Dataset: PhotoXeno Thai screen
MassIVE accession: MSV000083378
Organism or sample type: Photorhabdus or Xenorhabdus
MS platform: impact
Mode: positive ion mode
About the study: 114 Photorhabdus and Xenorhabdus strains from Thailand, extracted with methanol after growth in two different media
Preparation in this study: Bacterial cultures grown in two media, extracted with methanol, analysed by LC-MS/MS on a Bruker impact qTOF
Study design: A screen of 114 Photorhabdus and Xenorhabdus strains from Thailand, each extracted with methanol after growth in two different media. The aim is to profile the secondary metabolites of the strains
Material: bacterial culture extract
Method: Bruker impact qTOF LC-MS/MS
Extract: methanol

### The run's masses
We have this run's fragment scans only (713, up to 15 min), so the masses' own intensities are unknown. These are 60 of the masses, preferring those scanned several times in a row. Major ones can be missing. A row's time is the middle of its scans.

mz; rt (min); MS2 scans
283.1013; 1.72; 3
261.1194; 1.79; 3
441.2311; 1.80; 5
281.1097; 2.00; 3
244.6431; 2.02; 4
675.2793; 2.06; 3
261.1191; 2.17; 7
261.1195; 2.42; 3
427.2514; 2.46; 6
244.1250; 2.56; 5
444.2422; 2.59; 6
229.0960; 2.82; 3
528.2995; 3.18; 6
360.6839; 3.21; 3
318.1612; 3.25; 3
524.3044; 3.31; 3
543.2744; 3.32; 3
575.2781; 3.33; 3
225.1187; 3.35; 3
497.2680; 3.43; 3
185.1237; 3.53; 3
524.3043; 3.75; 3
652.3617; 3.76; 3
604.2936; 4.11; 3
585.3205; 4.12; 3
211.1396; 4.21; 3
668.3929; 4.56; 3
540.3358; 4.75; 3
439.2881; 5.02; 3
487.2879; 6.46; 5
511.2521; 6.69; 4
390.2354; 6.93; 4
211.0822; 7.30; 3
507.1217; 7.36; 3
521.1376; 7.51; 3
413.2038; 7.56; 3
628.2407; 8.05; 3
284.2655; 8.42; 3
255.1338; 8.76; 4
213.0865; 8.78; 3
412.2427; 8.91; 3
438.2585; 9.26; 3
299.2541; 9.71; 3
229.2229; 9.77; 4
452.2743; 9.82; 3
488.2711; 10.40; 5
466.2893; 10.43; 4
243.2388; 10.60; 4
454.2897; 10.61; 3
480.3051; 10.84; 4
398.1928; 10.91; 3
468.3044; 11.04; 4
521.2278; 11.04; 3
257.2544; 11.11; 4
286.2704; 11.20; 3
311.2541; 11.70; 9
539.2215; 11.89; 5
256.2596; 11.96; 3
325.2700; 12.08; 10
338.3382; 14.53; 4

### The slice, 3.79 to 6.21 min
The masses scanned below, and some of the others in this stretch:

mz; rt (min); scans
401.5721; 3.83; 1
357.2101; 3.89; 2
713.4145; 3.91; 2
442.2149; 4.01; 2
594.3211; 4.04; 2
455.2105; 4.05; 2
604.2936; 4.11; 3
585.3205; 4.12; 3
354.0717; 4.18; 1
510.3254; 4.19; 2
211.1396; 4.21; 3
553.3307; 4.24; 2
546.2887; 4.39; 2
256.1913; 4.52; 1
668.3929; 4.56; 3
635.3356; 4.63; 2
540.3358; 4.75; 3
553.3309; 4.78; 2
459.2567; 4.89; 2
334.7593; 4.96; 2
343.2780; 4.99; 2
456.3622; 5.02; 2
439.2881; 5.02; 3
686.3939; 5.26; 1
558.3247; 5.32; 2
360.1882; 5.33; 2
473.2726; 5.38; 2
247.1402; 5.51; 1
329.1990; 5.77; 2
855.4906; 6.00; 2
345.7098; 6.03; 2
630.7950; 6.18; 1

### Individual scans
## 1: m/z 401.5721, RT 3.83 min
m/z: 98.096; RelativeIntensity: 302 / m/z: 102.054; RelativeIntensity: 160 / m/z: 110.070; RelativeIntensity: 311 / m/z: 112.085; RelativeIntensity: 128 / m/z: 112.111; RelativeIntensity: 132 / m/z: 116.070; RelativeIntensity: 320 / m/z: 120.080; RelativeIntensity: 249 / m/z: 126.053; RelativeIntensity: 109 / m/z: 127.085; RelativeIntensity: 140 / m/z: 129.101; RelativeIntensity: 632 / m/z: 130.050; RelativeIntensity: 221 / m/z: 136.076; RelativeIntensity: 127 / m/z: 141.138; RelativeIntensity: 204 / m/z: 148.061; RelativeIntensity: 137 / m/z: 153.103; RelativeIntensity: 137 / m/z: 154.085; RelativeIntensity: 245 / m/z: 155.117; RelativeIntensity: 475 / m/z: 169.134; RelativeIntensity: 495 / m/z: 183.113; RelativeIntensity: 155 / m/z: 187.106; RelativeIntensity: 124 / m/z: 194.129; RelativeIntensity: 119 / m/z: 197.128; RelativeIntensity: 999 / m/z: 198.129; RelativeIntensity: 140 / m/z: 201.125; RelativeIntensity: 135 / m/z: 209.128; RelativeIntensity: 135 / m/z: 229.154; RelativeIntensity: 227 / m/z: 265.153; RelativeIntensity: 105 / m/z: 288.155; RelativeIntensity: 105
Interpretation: By mass alone: 141.138 C8H17N2+, 116.070 C5H10NO2+, 112.111 C7H14N+, 102.054 C4H8NO2+, 98.096 C6H12N+.

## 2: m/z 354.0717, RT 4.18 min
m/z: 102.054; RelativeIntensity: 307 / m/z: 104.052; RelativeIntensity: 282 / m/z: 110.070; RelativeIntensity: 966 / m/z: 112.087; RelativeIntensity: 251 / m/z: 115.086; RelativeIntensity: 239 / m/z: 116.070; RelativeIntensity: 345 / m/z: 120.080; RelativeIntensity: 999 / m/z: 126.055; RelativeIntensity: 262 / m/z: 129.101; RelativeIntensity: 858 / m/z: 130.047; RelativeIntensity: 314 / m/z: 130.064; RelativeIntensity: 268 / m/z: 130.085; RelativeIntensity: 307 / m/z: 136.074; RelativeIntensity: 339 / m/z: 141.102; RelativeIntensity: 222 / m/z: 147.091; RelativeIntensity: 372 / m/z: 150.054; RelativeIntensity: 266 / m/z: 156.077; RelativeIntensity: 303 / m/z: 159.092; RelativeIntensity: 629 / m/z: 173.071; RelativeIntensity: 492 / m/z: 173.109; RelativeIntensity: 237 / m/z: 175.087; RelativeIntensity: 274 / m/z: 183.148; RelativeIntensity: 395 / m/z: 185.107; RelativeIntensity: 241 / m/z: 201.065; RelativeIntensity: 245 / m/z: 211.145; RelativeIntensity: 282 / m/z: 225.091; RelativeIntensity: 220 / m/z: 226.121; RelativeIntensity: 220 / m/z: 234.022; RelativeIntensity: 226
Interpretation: Tentative formulas, best first: C14H16N3O6S+, score 0.21. By mass alone: 116.070 C5H10NO2+, 115.086 C5H11N2O+, 102.054 C4H8NO2+.

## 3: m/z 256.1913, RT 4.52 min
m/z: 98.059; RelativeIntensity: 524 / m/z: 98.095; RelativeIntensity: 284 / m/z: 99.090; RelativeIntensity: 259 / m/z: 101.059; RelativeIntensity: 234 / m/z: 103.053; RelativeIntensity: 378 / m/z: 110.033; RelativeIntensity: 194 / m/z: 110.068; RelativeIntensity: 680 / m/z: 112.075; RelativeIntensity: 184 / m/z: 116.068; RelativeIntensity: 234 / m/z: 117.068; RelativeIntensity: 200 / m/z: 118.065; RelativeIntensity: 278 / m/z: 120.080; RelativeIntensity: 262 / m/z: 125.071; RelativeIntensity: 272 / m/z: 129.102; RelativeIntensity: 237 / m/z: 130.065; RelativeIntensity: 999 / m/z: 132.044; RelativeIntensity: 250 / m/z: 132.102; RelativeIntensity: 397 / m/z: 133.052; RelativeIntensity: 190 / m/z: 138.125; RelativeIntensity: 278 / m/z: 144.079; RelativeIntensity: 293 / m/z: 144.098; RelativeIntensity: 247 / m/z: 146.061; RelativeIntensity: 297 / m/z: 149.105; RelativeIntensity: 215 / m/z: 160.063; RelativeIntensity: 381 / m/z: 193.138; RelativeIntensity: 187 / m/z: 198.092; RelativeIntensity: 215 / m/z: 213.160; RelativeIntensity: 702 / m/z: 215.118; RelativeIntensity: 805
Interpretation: By mass alone: 98.095 C6H12N+.

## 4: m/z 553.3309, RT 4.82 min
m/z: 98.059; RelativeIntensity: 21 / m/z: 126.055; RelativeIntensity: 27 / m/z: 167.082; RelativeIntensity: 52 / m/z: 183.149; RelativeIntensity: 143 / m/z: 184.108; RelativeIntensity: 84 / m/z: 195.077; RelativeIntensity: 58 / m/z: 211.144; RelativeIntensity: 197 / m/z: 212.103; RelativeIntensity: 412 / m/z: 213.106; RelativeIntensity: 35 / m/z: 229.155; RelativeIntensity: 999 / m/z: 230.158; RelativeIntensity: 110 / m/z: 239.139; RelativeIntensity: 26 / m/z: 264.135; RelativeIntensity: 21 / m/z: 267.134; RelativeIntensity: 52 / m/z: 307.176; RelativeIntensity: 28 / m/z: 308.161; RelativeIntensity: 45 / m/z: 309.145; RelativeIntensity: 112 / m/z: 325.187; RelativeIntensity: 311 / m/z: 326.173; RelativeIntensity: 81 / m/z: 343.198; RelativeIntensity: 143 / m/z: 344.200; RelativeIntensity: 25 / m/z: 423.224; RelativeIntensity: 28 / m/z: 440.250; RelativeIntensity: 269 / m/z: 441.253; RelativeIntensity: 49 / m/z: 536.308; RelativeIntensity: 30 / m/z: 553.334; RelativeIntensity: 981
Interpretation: C26H45N6O7+; most likely C26H44N6O7 as [M+H]+. No structure assigned.
Fragment ions: 553.334: C26H45N6O7+ (precursor); 326.173: C15H24N3O5+; 325.187: C15H25N4O4+; 309.145: C15H21N2O5+; 308.161: C15H22N3O4+; 211.144: C11H19N2O2+; 195.077: C9H11N2O3+; 184.108: C8H14N3O2+; 183.149: C10H19N2O+; 167.082: C8H11N2O2+

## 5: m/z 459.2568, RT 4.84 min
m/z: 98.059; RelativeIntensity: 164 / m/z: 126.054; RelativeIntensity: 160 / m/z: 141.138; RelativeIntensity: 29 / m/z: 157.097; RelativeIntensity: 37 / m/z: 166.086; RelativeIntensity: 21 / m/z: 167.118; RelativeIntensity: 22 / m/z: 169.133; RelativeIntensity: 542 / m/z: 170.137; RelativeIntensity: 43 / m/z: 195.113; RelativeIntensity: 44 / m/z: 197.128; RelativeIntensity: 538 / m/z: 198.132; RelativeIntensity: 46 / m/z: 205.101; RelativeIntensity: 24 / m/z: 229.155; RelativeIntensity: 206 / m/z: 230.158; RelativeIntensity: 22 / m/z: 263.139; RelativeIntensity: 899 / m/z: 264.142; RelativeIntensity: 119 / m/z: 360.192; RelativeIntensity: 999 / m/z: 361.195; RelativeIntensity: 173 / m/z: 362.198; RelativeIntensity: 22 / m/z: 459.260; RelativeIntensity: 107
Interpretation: C24H35N4O5+; most likely C24H34N4O5 as [M+H]+. No structure assigned. Class: Polypeptides.
Ranked candidates for C24H34N4O5 [M+H]+: CC(C)C(N)C(=O)N1CCCC1C(=O)N1CCCC1C(=O)NC(Cc1ccccc1)C(=O)O (in silico), p=23%; something else, p=77%
Fragment ions: 459.260: C24H35N4O5+ (precursor); 360.192: C19H26N3O4+; 197.128: C10H17N2O2+; 195.113: C10H15N2O2+; 169.133: C9H17N2O+; 126.054: C6H8NO2+; 98.059: C5H8NO+

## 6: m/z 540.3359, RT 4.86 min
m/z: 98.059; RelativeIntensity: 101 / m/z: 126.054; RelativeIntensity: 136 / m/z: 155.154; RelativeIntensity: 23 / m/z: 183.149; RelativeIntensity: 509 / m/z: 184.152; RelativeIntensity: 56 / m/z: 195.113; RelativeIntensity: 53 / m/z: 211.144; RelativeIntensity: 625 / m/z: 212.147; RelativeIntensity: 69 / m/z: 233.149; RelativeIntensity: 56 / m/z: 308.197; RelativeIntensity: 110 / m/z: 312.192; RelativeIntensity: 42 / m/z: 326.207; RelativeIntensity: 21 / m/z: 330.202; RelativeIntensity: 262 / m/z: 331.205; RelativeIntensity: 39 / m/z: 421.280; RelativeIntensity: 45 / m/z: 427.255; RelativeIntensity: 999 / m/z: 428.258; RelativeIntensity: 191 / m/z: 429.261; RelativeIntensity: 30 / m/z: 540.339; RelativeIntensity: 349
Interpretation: C26H46N5O7+; most likely C26H45N5O7 as [M+H]+. No structure assigned. Class: Polypeptides.
Ranked candidates for C26H45N5O7 [M+H]+: CCC(C)C(N)C(=O)N1CCCC1C(=O)N1CCCC1C(=O)NC(CC(C)C)C(=O)NC(C(=O)O)C(C)O, p=46%; CCC(C)C(N)C(=O)N1CCCC1C(=O)N1CCCC1C(=O)NC(C(=O)NC(C(=O)O)C(C)O)C(C)CC (in silico), p=4%; CC(C)CC(N)C(=O)N1CCCC1C(=O)N1CCCC1C(=O)NC(CC(C)C)C(=O)NC(C(=O)O)C(C)O (in silico), p=3%; something else, p=47%
Fragment ions: 540.339: C26H46N5O7+ (precursor); 421.280: C22H37N4O4+; 312.192: C15H26N3O4+; 308.197: C16H26N3O3+; 233.149: C10H21N2O4+; 211.144: C11H19N2O2+; 195.113: C10H15N2O2+; 183.149: C10H19N2O+; 126.054: C6H8NO2+; 98.059: C5H8NO+

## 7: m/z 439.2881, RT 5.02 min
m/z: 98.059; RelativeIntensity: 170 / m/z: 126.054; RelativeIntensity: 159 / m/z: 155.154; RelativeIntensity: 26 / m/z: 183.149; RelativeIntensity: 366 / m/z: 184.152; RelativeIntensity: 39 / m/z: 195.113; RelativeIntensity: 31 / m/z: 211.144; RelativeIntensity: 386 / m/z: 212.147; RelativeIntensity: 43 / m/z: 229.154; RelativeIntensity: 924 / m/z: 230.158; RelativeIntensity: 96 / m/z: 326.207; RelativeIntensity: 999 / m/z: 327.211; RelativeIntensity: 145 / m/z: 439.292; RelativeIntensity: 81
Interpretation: C22H39N4O5+; most likely C22H38N4O5 as [M+H]+. No structure assigned. Class: Polypeptides.
Ranked candidates for C22H38N4O5 [M+H]+: CC(C)CC(N)C(=O)N1CCCC1C(=O)N1CCCC1C(=O)NC(CC(C)C)C(=O)O, p=9%; CCC(C)C(N)C(=O)N1CCCC1C(=O)N1CCCC1C(=O)NC(CC(C)C)C(=O)O (in silico), p=7%; CCC(C)C(NC(=O)C1CCCN1C(=O)C1CCCN1C(=O)C(N)CC(C)C)C(=O)O (in silico), p=4%; CCC(C)C(N)C(=O)N1CCCC1C(=O)N1CCCC1C(=O)NC(C(=O)O)C(C)CC (in silico), p=4%; something else, p=76%
Fragment ions: 439.292: C22H39N4O5+ (precursor); 229.154: C11H21N2O3+; 211.144: C11H19N2O2+; 183.149: C10H19N2O+; 126.054: C6H8NO2+; 98.059: C5H8NO+

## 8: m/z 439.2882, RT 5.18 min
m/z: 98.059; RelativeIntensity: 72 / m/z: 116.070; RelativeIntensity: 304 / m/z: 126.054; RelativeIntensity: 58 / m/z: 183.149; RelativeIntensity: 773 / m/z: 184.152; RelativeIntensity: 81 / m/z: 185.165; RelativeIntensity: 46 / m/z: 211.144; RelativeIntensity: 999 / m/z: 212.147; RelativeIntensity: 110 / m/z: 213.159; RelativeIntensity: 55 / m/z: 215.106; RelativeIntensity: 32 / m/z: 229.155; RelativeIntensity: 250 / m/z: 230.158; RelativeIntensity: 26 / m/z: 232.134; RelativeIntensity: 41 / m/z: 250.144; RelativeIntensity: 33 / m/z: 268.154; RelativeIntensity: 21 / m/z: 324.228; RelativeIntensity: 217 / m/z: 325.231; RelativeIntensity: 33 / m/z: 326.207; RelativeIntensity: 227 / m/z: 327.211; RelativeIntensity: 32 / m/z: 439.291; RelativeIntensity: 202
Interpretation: C22H39N4O5+; most likely C22H38N4O5 as [M+H]+. No structure assigned. Class: Polypeptides.
Ranked candidates for C22H38N4O5 [M+H]+: CC(C)CC(N)C(=O)N1CCCC1C(=O)NC(CC(C)C)C(=O)N1CCCC1C(=O)O (in silico), p=7%; CCC(C)C(N)C(=O)N1CCCC1C(=O)NC(CC(C)C)C(=O)N1CCCC1C(=O)O (in silico), p=4%; CCC(C)C(NC(=O)C1CCCN1C(=O)C(N)CC(C)C)C(=O)N1CCCC1C(=O)O (in silico), p=3%; something else, p=86%
Fragment ions: 439.291: C22H39N4O5+ (precursor); 324.228: C17H30N3O3+; 232.134: C14H18NO2+; 229.155: C11H21N2O3+; 213.159: C11H21N2O2+; 211.144: C11H19N2O2+; 185.165: C10H21N2O+; 183.149: C10H19N2O+; 126.054: C6H8NO2+; 116.070: C5H10NO2+; 98.059: C5H8NO+

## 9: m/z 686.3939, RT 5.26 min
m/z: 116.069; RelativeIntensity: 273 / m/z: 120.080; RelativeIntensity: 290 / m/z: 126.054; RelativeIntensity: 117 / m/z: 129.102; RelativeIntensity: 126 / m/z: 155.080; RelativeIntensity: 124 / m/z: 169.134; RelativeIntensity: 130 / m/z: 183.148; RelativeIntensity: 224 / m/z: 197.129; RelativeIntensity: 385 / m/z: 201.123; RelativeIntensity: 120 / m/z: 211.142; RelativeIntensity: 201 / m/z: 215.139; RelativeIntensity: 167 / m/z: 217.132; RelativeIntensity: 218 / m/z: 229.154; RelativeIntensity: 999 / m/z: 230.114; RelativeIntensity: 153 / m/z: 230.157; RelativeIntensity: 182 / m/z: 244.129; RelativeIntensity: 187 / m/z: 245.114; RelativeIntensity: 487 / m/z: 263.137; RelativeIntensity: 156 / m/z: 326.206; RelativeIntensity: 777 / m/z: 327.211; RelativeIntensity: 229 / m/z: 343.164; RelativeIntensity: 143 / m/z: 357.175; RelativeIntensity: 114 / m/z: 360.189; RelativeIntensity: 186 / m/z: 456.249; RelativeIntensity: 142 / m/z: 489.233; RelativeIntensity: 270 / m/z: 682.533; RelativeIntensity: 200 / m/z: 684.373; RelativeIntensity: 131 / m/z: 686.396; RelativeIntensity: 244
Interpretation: [M+H]+ of C33H51N9O7; a weak lead is CCC(C)C(NC(=O)C1CCCN1C(=O)C(Cc1ccccc1)NC(=O)C1CCCN1C(=O)CNC(=O)C(N)CCCNC(=N)N)C(=O)O or something close to it. Class: Polypeptides. A better scan would help confirm this.
Fragment ions: 686.396: C33H52N9O7+ (precursor); 489.233: C24H33N4O7+; 229.154: C11H21N2O3+; 217.132: C13H17N2O+; 215.139: C10H19N2O3+; 201.123: C9H17N2O3+; 197.129: C10H17N2O2+; 183.148: C10H19N2O+; 169.134: C9H17N2O+; 129.102: C6H13N2O+; 126.054: C6H8NO2+; 116.069: C5H10NO2+

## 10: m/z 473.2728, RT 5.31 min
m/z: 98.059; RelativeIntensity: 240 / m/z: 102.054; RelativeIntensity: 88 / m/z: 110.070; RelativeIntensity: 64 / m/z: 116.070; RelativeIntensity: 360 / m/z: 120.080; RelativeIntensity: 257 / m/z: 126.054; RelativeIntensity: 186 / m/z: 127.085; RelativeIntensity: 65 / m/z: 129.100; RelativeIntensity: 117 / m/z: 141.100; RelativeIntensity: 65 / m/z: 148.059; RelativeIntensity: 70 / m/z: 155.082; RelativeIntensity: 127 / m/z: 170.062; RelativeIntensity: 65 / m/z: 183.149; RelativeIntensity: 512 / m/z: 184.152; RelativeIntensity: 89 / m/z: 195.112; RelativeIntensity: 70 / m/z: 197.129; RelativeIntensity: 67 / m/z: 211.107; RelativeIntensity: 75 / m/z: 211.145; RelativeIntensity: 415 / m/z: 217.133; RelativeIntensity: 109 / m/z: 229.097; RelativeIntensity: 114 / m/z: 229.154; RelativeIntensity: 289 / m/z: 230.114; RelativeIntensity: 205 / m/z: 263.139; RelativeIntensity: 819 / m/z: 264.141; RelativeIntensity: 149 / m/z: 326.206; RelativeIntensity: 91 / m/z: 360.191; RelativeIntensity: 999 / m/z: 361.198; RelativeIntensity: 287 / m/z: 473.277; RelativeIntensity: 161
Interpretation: C25H37N4O5+; most likely C25H36N4O5 as [M+H]+. No structure assigned. Class: Polypeptides.
Fragment ions: 473.277: C25H37N4O5+ (precursor); 229.154: C11H21N2O3+; 229.097: C13H13N2O2+; 217.133: C13H17N2O+; 211.107: C10H15N2O3+; 197.129: C10H17N2O2+; 195.112: C10H15N2O2+; 183.149: C10H19N2O+; 155.082: C7H11N2O2+; 148.059: C5H10NO4+; 141.100: C7H13N2O+; 129.100: C6H13N2O+; 127.085: C6H11N2O+; 126.054: C6H8NO2+; 116.070: C5H10NO2+; 110.070: C5H8N3+; 102.054: C4H8NO2+; 98.059: C5H8NO+

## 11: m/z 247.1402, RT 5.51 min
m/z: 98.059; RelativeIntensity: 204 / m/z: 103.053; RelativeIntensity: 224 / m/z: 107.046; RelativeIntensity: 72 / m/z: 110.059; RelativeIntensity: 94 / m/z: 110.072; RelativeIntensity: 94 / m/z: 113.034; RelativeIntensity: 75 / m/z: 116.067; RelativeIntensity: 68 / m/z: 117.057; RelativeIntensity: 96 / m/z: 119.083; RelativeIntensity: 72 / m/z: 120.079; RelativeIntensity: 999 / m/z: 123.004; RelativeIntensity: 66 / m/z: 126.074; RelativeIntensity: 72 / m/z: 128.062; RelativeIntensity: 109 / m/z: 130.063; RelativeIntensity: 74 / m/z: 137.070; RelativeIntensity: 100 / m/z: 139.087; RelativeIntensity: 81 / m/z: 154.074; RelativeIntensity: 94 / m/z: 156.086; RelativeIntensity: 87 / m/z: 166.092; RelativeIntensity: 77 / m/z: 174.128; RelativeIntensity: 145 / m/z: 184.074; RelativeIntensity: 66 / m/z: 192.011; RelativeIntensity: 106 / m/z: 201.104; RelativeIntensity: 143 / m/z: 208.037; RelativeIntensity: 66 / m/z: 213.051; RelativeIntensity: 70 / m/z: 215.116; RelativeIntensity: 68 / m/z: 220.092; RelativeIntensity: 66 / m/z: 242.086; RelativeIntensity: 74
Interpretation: Tentative formulas, best first: C14H19N2O2+, score 0.09. By mass alone: 139.087 C7H11N2O+.

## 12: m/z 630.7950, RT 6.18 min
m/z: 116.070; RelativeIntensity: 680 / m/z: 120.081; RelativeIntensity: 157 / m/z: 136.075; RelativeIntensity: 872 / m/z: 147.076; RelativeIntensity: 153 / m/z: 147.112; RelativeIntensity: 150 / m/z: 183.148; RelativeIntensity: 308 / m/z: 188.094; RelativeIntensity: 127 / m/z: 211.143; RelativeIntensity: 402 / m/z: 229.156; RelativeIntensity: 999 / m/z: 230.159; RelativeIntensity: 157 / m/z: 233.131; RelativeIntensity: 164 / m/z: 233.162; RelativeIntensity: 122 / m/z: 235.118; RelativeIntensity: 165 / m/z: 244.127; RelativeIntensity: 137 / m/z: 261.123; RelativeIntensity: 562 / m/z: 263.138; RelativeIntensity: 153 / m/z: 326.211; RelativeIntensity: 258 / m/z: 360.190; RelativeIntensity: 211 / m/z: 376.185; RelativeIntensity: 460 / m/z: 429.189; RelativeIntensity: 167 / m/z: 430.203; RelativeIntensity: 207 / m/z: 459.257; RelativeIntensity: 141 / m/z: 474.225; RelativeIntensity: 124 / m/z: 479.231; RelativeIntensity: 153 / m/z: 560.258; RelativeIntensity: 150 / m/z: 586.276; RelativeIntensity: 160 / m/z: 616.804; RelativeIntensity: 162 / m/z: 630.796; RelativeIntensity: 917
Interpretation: By mass alone: 116.070 C5H10NO2+.

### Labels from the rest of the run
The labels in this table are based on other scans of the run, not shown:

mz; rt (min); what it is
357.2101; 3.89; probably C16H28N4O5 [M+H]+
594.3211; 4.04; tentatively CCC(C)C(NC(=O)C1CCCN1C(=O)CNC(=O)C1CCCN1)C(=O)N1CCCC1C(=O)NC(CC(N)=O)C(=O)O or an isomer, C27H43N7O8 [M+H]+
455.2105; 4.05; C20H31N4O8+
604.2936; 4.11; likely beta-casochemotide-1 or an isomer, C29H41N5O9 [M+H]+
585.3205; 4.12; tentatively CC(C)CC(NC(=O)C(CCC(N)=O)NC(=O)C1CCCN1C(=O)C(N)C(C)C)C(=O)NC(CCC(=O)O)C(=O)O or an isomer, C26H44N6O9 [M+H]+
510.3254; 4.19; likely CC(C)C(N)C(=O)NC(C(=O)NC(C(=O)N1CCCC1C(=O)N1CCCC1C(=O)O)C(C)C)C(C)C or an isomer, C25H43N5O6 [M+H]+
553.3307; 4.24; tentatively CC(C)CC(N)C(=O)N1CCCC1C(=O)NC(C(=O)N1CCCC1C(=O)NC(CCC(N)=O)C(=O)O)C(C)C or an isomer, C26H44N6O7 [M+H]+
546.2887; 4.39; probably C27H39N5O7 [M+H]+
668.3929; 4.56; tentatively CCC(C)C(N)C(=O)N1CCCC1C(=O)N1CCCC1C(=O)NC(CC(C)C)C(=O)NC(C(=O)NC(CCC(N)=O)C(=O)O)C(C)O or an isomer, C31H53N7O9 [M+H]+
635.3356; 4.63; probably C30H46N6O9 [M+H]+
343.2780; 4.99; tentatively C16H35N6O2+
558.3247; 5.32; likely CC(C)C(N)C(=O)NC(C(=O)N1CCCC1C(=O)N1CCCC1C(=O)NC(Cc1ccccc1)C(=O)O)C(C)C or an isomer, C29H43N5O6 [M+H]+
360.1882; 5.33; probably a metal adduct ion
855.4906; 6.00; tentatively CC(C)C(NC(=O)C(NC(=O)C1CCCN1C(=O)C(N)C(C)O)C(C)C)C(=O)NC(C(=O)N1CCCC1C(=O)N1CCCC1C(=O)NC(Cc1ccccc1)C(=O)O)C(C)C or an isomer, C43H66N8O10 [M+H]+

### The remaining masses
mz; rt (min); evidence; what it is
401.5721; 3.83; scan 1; unknown
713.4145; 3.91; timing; probably [2M+H]+ of the molecule that gives 357.2101 (C16H28N4O5)
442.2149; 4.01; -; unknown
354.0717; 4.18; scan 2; unknown
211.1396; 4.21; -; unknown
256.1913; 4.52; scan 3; unknown
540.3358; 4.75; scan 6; probably C26H45N5O7 [M+H]+
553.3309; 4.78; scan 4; probably C26H44N6O7 [M+H]+
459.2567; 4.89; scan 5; probably C24H34N4O5 [M+H]+
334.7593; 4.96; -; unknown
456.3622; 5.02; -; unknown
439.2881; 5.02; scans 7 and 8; probably C22H38N4O5 [M+H]+
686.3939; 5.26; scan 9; tentatively CCC(C)C(NC(=O)C1CCCN1C(=O)C(Cc1ccccc1)NC(=O)C1CCCN1C(=O)CNC(=O)C(N)CCCNC(=N)N)C(=O)O or an isomer, C33H51N9O7 [M+H]+
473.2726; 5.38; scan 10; probably C25H36N4O5 [M+H]+
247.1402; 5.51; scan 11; unknown
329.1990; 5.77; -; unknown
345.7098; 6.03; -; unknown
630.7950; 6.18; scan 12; unknown

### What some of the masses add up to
- At 3.89 min, 2 masses probably come from one molecule, C16H28N4O5: 357.2101 [M+H]+ and 713.4145 [2M+H]+.